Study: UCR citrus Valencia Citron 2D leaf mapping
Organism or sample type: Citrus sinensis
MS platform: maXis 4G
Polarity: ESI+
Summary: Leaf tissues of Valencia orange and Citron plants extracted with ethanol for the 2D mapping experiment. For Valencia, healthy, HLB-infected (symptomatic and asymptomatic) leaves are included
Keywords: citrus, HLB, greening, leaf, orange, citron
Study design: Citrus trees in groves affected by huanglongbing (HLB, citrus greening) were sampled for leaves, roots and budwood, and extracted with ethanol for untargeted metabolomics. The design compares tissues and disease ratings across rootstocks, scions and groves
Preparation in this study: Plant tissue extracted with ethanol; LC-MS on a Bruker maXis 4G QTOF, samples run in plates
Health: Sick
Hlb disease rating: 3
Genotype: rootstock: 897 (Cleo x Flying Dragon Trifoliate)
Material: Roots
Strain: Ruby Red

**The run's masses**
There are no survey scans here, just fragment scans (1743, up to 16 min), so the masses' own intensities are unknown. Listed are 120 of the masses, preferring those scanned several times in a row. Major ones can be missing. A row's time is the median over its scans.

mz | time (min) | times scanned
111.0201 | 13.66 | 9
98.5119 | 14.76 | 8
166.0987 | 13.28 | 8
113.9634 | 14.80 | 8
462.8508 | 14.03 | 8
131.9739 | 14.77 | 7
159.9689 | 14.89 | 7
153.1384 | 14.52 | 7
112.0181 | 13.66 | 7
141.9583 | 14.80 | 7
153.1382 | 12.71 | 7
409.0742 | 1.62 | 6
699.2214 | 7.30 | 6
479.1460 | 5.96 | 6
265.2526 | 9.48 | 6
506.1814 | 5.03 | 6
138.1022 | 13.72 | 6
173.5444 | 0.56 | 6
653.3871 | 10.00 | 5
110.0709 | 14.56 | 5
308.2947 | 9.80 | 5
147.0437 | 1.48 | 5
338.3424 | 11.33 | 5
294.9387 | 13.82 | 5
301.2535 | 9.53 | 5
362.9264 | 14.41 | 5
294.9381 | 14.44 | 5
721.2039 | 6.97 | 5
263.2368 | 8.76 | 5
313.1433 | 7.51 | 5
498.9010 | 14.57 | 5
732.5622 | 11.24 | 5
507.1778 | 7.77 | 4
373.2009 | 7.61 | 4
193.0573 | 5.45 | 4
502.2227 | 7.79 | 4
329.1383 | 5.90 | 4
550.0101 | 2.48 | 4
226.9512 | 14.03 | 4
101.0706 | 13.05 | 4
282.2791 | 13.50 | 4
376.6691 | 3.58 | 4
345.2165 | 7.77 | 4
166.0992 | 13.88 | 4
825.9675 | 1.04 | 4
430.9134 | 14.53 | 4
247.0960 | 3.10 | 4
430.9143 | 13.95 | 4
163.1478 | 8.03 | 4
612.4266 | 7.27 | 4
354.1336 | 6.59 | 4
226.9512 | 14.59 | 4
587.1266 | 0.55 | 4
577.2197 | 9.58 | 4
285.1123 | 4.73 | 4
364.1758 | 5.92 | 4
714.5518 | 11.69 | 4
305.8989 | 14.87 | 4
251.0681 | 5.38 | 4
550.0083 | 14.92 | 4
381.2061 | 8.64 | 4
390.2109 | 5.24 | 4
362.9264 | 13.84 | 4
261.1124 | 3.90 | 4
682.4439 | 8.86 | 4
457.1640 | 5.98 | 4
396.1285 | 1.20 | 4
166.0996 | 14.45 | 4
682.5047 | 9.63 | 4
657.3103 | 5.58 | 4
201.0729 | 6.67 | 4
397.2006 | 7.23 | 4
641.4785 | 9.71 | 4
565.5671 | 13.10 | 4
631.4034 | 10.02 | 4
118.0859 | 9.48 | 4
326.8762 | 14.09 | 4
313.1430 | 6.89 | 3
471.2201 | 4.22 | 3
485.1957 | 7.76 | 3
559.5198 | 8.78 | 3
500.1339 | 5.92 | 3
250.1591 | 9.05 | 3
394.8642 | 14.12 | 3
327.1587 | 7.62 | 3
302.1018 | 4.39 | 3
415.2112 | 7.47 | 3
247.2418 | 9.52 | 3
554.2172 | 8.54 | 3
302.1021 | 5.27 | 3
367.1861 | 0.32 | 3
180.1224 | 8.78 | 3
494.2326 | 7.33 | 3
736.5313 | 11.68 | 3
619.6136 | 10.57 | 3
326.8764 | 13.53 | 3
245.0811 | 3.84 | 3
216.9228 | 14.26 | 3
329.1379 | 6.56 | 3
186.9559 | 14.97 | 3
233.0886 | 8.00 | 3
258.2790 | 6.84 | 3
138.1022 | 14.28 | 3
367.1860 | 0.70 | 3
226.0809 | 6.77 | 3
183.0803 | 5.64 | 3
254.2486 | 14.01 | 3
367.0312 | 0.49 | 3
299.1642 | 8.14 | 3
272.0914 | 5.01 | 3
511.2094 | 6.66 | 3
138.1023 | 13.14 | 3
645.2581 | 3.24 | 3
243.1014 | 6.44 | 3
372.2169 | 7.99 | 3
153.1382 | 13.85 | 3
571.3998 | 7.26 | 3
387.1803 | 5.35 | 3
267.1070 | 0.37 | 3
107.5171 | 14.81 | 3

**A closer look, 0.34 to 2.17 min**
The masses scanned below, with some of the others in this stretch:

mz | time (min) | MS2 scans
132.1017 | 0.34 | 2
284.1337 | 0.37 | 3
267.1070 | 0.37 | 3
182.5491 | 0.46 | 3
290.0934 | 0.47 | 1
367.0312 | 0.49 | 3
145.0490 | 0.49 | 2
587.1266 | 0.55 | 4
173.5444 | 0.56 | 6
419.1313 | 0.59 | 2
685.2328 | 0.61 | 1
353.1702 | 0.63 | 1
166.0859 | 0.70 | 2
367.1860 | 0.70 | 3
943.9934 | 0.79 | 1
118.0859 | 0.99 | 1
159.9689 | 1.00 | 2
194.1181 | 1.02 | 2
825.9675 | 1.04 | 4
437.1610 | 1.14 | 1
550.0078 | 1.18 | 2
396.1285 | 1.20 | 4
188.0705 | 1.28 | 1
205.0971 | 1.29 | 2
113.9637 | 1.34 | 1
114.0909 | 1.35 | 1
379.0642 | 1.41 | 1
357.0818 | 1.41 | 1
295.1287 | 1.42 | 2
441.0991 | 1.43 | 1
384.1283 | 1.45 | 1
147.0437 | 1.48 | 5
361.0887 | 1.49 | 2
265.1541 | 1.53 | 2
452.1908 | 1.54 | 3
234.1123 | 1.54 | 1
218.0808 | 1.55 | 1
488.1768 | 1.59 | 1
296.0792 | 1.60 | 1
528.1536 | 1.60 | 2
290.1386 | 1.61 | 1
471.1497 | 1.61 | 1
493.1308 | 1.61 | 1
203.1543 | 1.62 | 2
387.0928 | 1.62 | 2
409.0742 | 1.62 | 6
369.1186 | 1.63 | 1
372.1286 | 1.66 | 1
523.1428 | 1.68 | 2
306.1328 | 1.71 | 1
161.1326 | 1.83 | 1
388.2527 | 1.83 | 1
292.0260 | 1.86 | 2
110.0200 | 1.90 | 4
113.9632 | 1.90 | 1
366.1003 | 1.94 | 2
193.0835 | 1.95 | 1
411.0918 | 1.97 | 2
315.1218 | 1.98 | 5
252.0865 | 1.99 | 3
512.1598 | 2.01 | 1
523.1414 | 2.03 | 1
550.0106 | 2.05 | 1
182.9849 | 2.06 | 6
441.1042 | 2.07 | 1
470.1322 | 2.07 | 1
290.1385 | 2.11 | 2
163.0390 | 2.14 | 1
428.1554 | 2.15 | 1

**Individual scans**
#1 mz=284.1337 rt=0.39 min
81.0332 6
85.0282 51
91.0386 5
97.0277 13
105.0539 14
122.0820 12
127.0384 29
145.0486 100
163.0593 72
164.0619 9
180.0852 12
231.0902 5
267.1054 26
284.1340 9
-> Likely formula C10H18O8 ([M+NH4]+, ion C10H22NO8+).
Assigned peaks: m/z 284.1340 C10H22NO8+ precursor; m/z 267.1054 C10H19O8+; m/z 180.0852 C6H14NO5+; m/z 163.0593 C6H11O5+; m/z 145.0486 C6H9O4+; m/z 127.0384 C6H7O3+; m/z 105.0539 C4H9O3+; m/z 97.0277 C5H5O2+; m/z 91.0386 C3H7O3+; m/z 85.0282 C4H5O2+; m/z 81.0332 C5H5O+

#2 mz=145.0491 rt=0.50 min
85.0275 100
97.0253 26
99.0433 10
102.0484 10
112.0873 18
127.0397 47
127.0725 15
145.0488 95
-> The ion is C6H9O4+.
Assigned peaks: m/z 145.0488 C6H9O4+ precursor; m/z 127.0397 C6H7O3+; m/z 99.0433 C5H7O2+; m/z 85.0275 C4H5O2+

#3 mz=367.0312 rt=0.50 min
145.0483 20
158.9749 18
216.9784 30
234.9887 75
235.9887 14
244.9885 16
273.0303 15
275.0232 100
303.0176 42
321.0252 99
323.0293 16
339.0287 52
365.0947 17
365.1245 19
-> Losses from the precursor: CH2O2 to 321.0252, C5H8O4 to 234.9887. No formula scored well. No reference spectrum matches.

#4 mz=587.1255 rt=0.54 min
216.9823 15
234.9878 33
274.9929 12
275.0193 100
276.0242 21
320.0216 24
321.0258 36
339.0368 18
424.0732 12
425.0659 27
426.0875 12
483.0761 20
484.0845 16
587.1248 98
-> Formula candidates: C25H31O12S2+ 0.40. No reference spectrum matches.

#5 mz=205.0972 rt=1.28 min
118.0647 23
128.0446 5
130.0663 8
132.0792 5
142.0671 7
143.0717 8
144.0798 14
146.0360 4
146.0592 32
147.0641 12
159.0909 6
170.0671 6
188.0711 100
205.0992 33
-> [M+H]+ of C11H12N2O2. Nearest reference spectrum Tryptophan, NC(Cc1c[nH]c2ccccc12)C(=O)O; the fit is partial, so an isomer is as likely. The spectrum does not separate it from O=C(O)CNCc1c[nH]c2ccccc12.
Assigned peaks: m/z 205.0992 C11H13N2O2+ precursor; m/z 188.0711 C11H10NO2+; m/z 159.0909 C10H11N2+; m/z 146.0592 C9H8NO+; m/z 144.0798 C10H10N+; m/z 132.0792 C9H10N+; m/z 130.0663 C9H8N+; m/z 118.0647 C8H8N+

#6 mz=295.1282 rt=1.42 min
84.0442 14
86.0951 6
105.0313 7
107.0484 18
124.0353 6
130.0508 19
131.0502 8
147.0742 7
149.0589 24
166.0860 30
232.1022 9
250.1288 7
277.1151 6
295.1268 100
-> Likely formula C14H18N2O5 ([M+H]+, ion C14H19N2O5+).
Assigned peaks: m/z 295.1268 C14H19N2O5+ precursor; m/z 166.0860 C9H12NO2+; m/z 149.0589 C9H9O2+; m/z 131.0502 C9H7O+; m/z 130.0508 C5H8NO3+; m/z 107.0484 C7H7O+; m/z 86.0951 C5H12N+; m/z 84.0442 C4H6NO+
Ranked candidates for C14H18N2O5 [M+H]+: NC(CCC(=O)NC(CC(=O)O)c1ccccc1)C(=O)O (0.19); Glutamylphenylalanine, NC(CCC(=O)NC(Cc1ccccc1)C(=O)O)C(=O)O (0.16); NC(=O)CCC(NC(Cc1ccccc1)C(=O)O)C(=O)O (0.13); none of these (0.52)

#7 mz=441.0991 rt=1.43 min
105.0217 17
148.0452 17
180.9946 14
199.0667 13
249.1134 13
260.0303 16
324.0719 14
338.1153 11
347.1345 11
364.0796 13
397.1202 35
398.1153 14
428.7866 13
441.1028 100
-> Tentative composition C17H22NaO12+. A better scan would help confirm this.

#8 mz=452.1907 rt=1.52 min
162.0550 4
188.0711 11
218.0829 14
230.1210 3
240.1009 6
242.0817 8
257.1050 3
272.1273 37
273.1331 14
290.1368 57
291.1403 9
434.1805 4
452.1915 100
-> Likely formula C22H29NO9 ([M+H]+, ion C22H30NO9+).
Assigned peaks: m/z 452.1915 C22H30NO9+ precursor; m/z 434.1805 C22H28NO8+; m/z 290.1368 C16H20NO4+; m/z 272.1273 C16H18NO3+; m/z 242.0817 C14H12NO3+; m/z 240.1009 C15H14NO2+; m/z 218.0829 C12H12NO3+; m/z 188.0711 C11H10NO2+; m/z 162.0550 C9H8NO2+

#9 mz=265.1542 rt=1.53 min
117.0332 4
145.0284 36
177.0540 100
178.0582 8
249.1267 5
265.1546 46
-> [M+H]+, C14H20N2O3, COc1cc(C=CC(=O)NCCCCN)ccc1O, Feruloylputrescine [level 2].
Assigned peaks: m/z 265.1546 C14H21N2O3+ precursor; m/z 177.0540 C10H9O3+ feruloyl acylium; m/z 145.0284 C9H5O2+; m/z 117.0332 C8H5O+

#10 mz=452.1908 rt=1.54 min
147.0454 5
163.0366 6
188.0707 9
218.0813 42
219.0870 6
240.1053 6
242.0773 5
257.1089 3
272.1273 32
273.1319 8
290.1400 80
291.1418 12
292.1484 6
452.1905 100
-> Likely formula C22H29NO9 ([M+H]+, ion C22H30NO9+).
Assigned peaks: m/z 452.1905 C22H30NO9+ precursor; m/z 290.1400 C16H20NO4+; m/z 272.1273 C16H18NO3+; m/z 218.0813 C12H12NO3+; m/z 188.0707 C11H10NO2+

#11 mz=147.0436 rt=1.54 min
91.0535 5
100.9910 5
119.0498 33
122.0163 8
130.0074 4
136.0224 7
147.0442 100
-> The ion is C9H7O2+.
Assigned peaks: m/z 147.0442 C9H7O2+ precursor; m/z 119.0498 C8H7O+; m/z 91.0535 C7H7+

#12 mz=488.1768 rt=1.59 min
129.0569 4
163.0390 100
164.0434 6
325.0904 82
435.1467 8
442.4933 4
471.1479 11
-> Likely formula C21H26O12 ([M+NH4]+, ion C21H30NO12+).
Assigned peaks: m/z 471.1479 C21H27O12+; m/z 435.1467 C18H27O12+; m/z 325.0904 C15H17O8+; m/z 163.0390 C9H7O3+
Ranked candidates for C21H26O12 [M+NH4]+: CC1OC(OCC2OC(Oc3ccc4ccc(=O)oc4c3)C(O)C(O)C2O)C(O)C(O)C1O (0.52); none of these (0.48)

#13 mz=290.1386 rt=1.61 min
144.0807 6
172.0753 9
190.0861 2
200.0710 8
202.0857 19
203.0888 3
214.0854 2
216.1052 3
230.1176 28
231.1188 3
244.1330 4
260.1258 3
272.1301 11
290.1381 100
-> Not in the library, but it fragments like Dubinidine (COc1c2c(nc3ccccc13)OC(C(C)(O)CO)C2) offset by +14.0157 = +CH2. Ion C16H20NO4+, neutral C16H19NO4. Most simply one more CH2 (methylated form or homolog), position undetermined. The formula is firmer than the structure.
Assigned peaks: m/z 290.1381 C16H20NO4+ precursor; m/z 272.1301 C16H18NO3+; m/z 244.1330 C15H18NO2+; m/z 230.1176 C14H16NO2+; m/z 214.0854 C13H12NO2+; m/z 202.0857 C12H12NO2+; m/z 200.0710 C12H10NO2+; m/z 190.0861 C11H12NO2+; m/z 172.0753 C11H10NO+; m/z 144.0807 C10H10N+

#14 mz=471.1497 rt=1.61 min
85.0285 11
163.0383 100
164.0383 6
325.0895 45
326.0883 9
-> Comes out with scan 12, and the two masses fit one molecule, C21H26O12, as [M+NH4]+ there and [M+H]+ here. So this ion is probably C21H27O12+.
Assigned peaks: m/z 325.0895 C15H17O8+; m/z 163.0383 C9H7O3+; m/z 85.0285 C4H5O2+
Ranked candidates for C21H26O12 [M+H]+: CC1OC(OCC2OC(Oc3ccc4ccc(=O)oc4c3)C(O)C(O)C2O)C(O)C(O)C1O (0.43); CC1OC(OC2C(Oc3ccc4ccc(=O)oc4c3)OC(CO)C(O)C2O)C(O)C(O)C1O (0.06); none of these (0.51)

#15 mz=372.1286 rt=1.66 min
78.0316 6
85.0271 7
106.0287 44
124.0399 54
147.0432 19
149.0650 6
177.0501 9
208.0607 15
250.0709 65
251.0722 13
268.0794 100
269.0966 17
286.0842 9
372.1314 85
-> Likely formula C16H21NO9 ([M+H]+, ion C16H22NO9+).
Assigned peaks: m/z 372.1314 C16H22NO9+ precursor; m/z 268.0794 C12H14NO6+; m/z 250.0709 C12H12NO5+; m/z 208.0607 C10H10NO4+; m/z 147.0432 C9H7O2+; m/z 124.0399 C6H6NO2+; m/z 106.0287 C6H4NO+; m/z 85.0271 C4H5O2+
Ranked candidates for C16H21NO9 [M+H]+: CC(C)(OC1OC(COC(=O)c2cccnc2)C(O)C(O)C1O)C(=O)O (in silico) (0.13); none of these (0.87)

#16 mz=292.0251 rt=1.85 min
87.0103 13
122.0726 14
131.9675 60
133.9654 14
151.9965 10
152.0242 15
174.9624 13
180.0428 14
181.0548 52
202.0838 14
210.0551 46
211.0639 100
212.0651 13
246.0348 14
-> Level 3: C8H10ClN5O3S | [M+H]+ | Thiamethoxam or isomer | CN1COCN(Cc2cnc(Cl)s2)C1=N[N+](=O)[O-].
Assigned peaks: m/z 211.0639 C8H11N4OS+; m/z 210.0551 C8H9ClN5+; m/z 181.0548 C7H9N4S+; m/z 131.9675 C4H3ClNS+

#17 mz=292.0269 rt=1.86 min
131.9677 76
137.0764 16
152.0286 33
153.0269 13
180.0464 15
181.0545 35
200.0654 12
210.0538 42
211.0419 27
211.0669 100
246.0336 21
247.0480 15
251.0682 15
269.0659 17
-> The ion is C8H11ClN5O3S+.
Assigned peaks: m/z 210.0538 C8H9ClN5+; m/z 181.0545 C7H9N4S+; m/z 131.9677 C4H3ClNS+

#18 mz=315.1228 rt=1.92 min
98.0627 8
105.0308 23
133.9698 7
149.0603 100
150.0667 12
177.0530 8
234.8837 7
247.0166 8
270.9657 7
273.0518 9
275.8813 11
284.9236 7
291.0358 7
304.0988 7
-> Likely Diethylene glycol dibenzoate, O=C(OCCOCCOC(=O)c1ccccc1)c1ccccc1 (C18H18O5, [M+H]+).
Assigned peaks: m/z 177.0530 C10H9O3+; m/z 149.0603 C9H9O2+ (piece *CCOC(=O)c1ccccc1)
Ranked candidates for C18H18O5 [M+H]+: Diethylene glycol dibenzoate, O=C(OCCOCCOC(=O)c1ccccc1)c1ccccc1 (0.81); none of these (0.19)

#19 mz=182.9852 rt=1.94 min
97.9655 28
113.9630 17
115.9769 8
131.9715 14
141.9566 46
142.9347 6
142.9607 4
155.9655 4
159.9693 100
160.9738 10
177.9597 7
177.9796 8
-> Reads as inorganic or metal-containing ion.

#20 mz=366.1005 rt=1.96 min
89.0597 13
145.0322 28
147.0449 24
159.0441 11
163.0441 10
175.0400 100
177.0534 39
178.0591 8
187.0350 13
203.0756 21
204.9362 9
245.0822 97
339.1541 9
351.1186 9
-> Tentative composition C17H20NO6S+. A better scan would help confirm this.
Assigned peaks: m/z 177.0534 C10H9O3+; m/z 175.0400 C10H7O3+; m/z 159.0441 C10H7O2+; m/z 147.0449 C9H7O2+; m/z 145.0322 C6H9O2S+; m/z 89.0597 C4H9O2+

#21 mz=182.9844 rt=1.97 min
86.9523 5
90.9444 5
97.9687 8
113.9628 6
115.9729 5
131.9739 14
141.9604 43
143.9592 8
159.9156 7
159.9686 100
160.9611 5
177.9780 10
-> Reads as inorganic or metal-containing ion.

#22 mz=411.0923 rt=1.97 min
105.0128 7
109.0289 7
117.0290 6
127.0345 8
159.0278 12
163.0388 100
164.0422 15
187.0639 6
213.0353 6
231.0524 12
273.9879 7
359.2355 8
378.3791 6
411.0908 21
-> No formula scored well. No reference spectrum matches.

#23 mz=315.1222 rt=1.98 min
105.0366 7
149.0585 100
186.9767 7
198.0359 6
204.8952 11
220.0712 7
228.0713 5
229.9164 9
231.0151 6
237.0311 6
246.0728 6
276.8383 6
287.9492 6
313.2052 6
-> [M+H]+ of C18H18O5; best candidate, uncertain: Diethylene glycol dibenzoate, O=C(OCCOCCOC(=O)c1ccccc1)c1ccccc1.
Assigned peaks: m/z 149.0585 C9H9O2+
Ranked candidates for C18H18O5 [M+H]+: Diethylene glycol dibenzoate, O=C(OCCOCCOC(=O)c1ccccc1)c1ccccc1 (0.56); none of these (0.44)

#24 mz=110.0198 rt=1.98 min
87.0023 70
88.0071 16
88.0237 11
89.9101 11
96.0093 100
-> Reads as inorganic or metal-containing ion. A better scan would help confirm this.

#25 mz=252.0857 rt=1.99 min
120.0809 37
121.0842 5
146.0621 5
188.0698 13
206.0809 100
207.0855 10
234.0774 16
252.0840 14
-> [M+H]+ of C12H13NO5; best candidate, uncertain: n-carboxyacetyl-d-phenylalanine, O=C(O)CC(=O)NC(Cc1ccccc1)C(=O)O. Likely class: Carboxylic acids and derivatives.
Assigned peaks: m/z 252.0840 C12H14NO5+ precursor; m/z 234.0774 C12H12NO4+; m/z 206.0809 C11H12NO3+; m/z 188.0698 C11H10NO2+; m/z 120.0809 C8H10N+
Ranked candidates for C12H13NO5 [M+H]+: n-carboxyacetyl-d-phenylalanine, O=C(O)CC(=O)NC(Cc1ccccc1)C(=O)O (0.55); none of these (0.45)

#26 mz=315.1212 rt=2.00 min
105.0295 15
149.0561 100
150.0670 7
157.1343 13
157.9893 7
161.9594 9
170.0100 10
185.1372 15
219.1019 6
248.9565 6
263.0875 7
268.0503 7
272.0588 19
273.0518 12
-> Tentative composition C18H19O5+. A better scan would help confirm this. Some main peaks are unassigned, so the spectrum may be mixed.

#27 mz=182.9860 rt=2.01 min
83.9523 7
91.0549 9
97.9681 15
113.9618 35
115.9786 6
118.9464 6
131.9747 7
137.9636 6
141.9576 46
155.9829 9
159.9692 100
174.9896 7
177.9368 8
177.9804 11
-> Reads as inorganic or metal-containing ion.

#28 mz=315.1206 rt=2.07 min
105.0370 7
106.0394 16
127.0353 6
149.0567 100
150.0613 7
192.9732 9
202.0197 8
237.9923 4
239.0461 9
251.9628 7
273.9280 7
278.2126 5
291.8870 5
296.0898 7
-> Tentative composition C18H19O5+. A better scan would help confirm this. Some main peaks are unassigned, so the spectrum may be mixed.

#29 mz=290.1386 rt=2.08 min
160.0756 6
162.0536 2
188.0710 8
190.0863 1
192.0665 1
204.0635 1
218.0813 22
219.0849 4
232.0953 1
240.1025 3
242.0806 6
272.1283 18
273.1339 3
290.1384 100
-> Likely formula C16H19NO4 ([M+H]+, ion C16H20NO4+).
Assigned peaks: m/z 290.1384 C16H20NO4+ precursor; m/z 272.1283 C16H18NO3+; m/z 242.0806 C14H12NO3+; m/z 240.1025 C15H14NO2+; m/z 232.0953 C13H14NO3+; m/z 218.0813 C12H12NO3+; m/z 204.0635 C11H10NO3+; m/z 192.0665 C10H10NO3+; m/z 190.0863 C11H12NO2+; m/z 188.0710 C11H10NO2+; m/z 162.0536 C9H8NO2+; m/z 160.0756 C10H10NO+
Ranked candidates for C16H19NO4 [M+H]+: Balfourodine, COc1cccc2c(=O)c3c(n(C)c12)OC(C(C)(C)O)C3 (0.12); COc1cccc2c3c(c(=O)n(C)c12)CC(C(C)(C)O)O3 (0.12); COc1c2c(nc3c(OC)cccc13)OC(C)(C)C(O)C2 (0.07); COc1c2c(nc3c(OC)cccc13)OC(C(C)(C)O)C2 (0.04); none of these (0.65)

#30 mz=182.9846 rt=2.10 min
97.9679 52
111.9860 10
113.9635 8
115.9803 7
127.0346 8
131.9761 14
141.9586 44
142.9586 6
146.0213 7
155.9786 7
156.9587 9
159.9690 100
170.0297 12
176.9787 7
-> Reads as inorganic or metal-containing ion.

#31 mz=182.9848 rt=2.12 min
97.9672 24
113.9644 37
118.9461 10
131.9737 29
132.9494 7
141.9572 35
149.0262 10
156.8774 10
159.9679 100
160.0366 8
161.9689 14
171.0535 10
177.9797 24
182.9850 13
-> Reads as inorganic or metal-containing ion.

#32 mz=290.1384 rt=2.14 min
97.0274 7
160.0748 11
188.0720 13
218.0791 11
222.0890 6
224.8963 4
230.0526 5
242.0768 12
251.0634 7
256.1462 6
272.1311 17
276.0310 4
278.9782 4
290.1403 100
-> Likely formula C16H19NO4 ([M+H]+, ion C16H20NO4+).

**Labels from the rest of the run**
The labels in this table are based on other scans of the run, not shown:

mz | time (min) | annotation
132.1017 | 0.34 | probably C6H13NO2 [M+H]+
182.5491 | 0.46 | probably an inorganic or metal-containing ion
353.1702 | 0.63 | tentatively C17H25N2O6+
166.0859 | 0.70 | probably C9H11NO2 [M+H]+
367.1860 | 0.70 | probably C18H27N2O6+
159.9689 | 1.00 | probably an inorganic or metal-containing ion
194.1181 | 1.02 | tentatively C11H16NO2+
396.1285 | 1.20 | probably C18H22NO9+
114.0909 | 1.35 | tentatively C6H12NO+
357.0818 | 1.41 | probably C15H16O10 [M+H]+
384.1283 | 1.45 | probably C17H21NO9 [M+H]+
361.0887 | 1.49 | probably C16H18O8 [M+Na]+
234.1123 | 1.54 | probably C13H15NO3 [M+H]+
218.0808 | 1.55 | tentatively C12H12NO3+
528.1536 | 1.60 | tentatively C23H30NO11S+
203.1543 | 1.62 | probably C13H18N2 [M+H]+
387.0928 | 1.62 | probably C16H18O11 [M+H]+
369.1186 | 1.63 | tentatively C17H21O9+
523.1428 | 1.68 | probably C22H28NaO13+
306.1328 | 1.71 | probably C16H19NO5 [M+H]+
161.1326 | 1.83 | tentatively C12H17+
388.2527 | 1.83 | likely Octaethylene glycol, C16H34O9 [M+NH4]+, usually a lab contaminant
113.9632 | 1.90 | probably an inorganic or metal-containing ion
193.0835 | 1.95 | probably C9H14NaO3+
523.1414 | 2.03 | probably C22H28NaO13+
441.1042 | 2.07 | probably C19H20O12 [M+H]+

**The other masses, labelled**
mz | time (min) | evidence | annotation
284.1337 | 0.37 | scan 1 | probably C10H18O8 [M+NH4]+
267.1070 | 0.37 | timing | probably [M+H]+ of the molecule that gives 284.1337 (C10H18O8)
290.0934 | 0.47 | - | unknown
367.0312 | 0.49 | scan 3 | unknown
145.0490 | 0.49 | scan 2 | C6H9O4+
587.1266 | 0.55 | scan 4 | unknown
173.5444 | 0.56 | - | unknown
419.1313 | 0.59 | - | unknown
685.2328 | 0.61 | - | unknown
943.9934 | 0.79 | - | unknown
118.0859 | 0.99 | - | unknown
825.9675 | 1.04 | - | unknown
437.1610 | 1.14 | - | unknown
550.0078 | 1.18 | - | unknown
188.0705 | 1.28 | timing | probably [M+H-NH3]+ of the molecule that gives 205.0971 (tentatively Tryptophan or an isomer)
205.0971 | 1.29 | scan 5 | tentatively Tryptophan or an isomer, C11H12N2O2 [M+H]+
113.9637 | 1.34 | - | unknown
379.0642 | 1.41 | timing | probably [M+Na]+ of the molecule that gives 357.0818 (C15H16O10)
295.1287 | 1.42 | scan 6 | probably C14H18N2O5 [M+H]+
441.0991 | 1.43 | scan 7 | tentatively C17H22NaO12+
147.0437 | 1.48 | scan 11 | C9H7O2+
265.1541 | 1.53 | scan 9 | putatively Feruloylputrescine, C14H20N2O3 [M+H]+
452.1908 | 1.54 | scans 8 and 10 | probably C22H29NO9 [M+H]+
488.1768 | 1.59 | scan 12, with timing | probably [M+NH4]+ of the molecule that gives 471.1497 (C21H26O12)
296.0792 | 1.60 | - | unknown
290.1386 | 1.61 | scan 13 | C16H20NO4+
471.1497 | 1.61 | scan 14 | probably C21H26O12 [M+H]+
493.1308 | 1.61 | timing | probably [M+Na]+ of the molecule that gives 471.1497 (C21H26O12)
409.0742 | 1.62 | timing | probably [M+Na]+ of the molecule that gives 387.0928 (C16H18O11)
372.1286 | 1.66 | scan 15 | probably C16H21NO9 [M+H]+
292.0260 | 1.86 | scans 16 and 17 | tentatively Thiamethoxam or an isomer, C8H10ClN5O3S [M+H]+
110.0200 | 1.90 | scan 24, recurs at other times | probably an inorganic or metal-containing ion (perhaps background, or a peak's tail)
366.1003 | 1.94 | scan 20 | tentatively C17H20NO6S+
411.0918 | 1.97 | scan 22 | unknown
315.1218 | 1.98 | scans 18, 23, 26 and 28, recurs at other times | likely Diethylene glycol dibenzoate, C18H18O5 [M+H]+, usually a lab contaminant (perhaps background, or a peak's tail)
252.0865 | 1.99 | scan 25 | tentatively n-carboxyacetyl-d-phenylalanine, C12H13NO5 [M+H]+
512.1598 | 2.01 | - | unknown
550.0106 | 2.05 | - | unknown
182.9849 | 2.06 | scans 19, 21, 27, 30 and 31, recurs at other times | probably an inorganic or metal-containing ion (perhaps background, or a peak's tail)
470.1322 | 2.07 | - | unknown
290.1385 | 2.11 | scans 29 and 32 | probably C16H19NO4 [M+H]+
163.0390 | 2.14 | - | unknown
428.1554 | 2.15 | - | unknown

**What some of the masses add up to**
- At 0.37 min, 2 masses probably come from one molecule, C10H18O8: 284.1337 [M+NH4]+ and 267.1070 [M+H]+.
- At 1.29 min, 2 masses probably come from one molecule, tentatively Tryptophan or an isomer (C11H12N2O2): 205.0971 [M+H]+ and 188.0705 [M+H-NH3]+.
- At 1.41 min, 2 masses probably come from one molecule, C15H16O10: 357.0818 [M+H]+ and 379.0642 [M+Na]+.
- At 1.61 min, 3 masses probably come from one molecule, C21H26O12: 471.1497 [M+H]+, 493.1308 [M+Na]+ and 488.1768 [M+NH4]+.
- At 1.62 min, 2 masses probably come from one molecule, C16H18O11: 387.0928 [M+H]+ and 409.0742 [M+Na]+.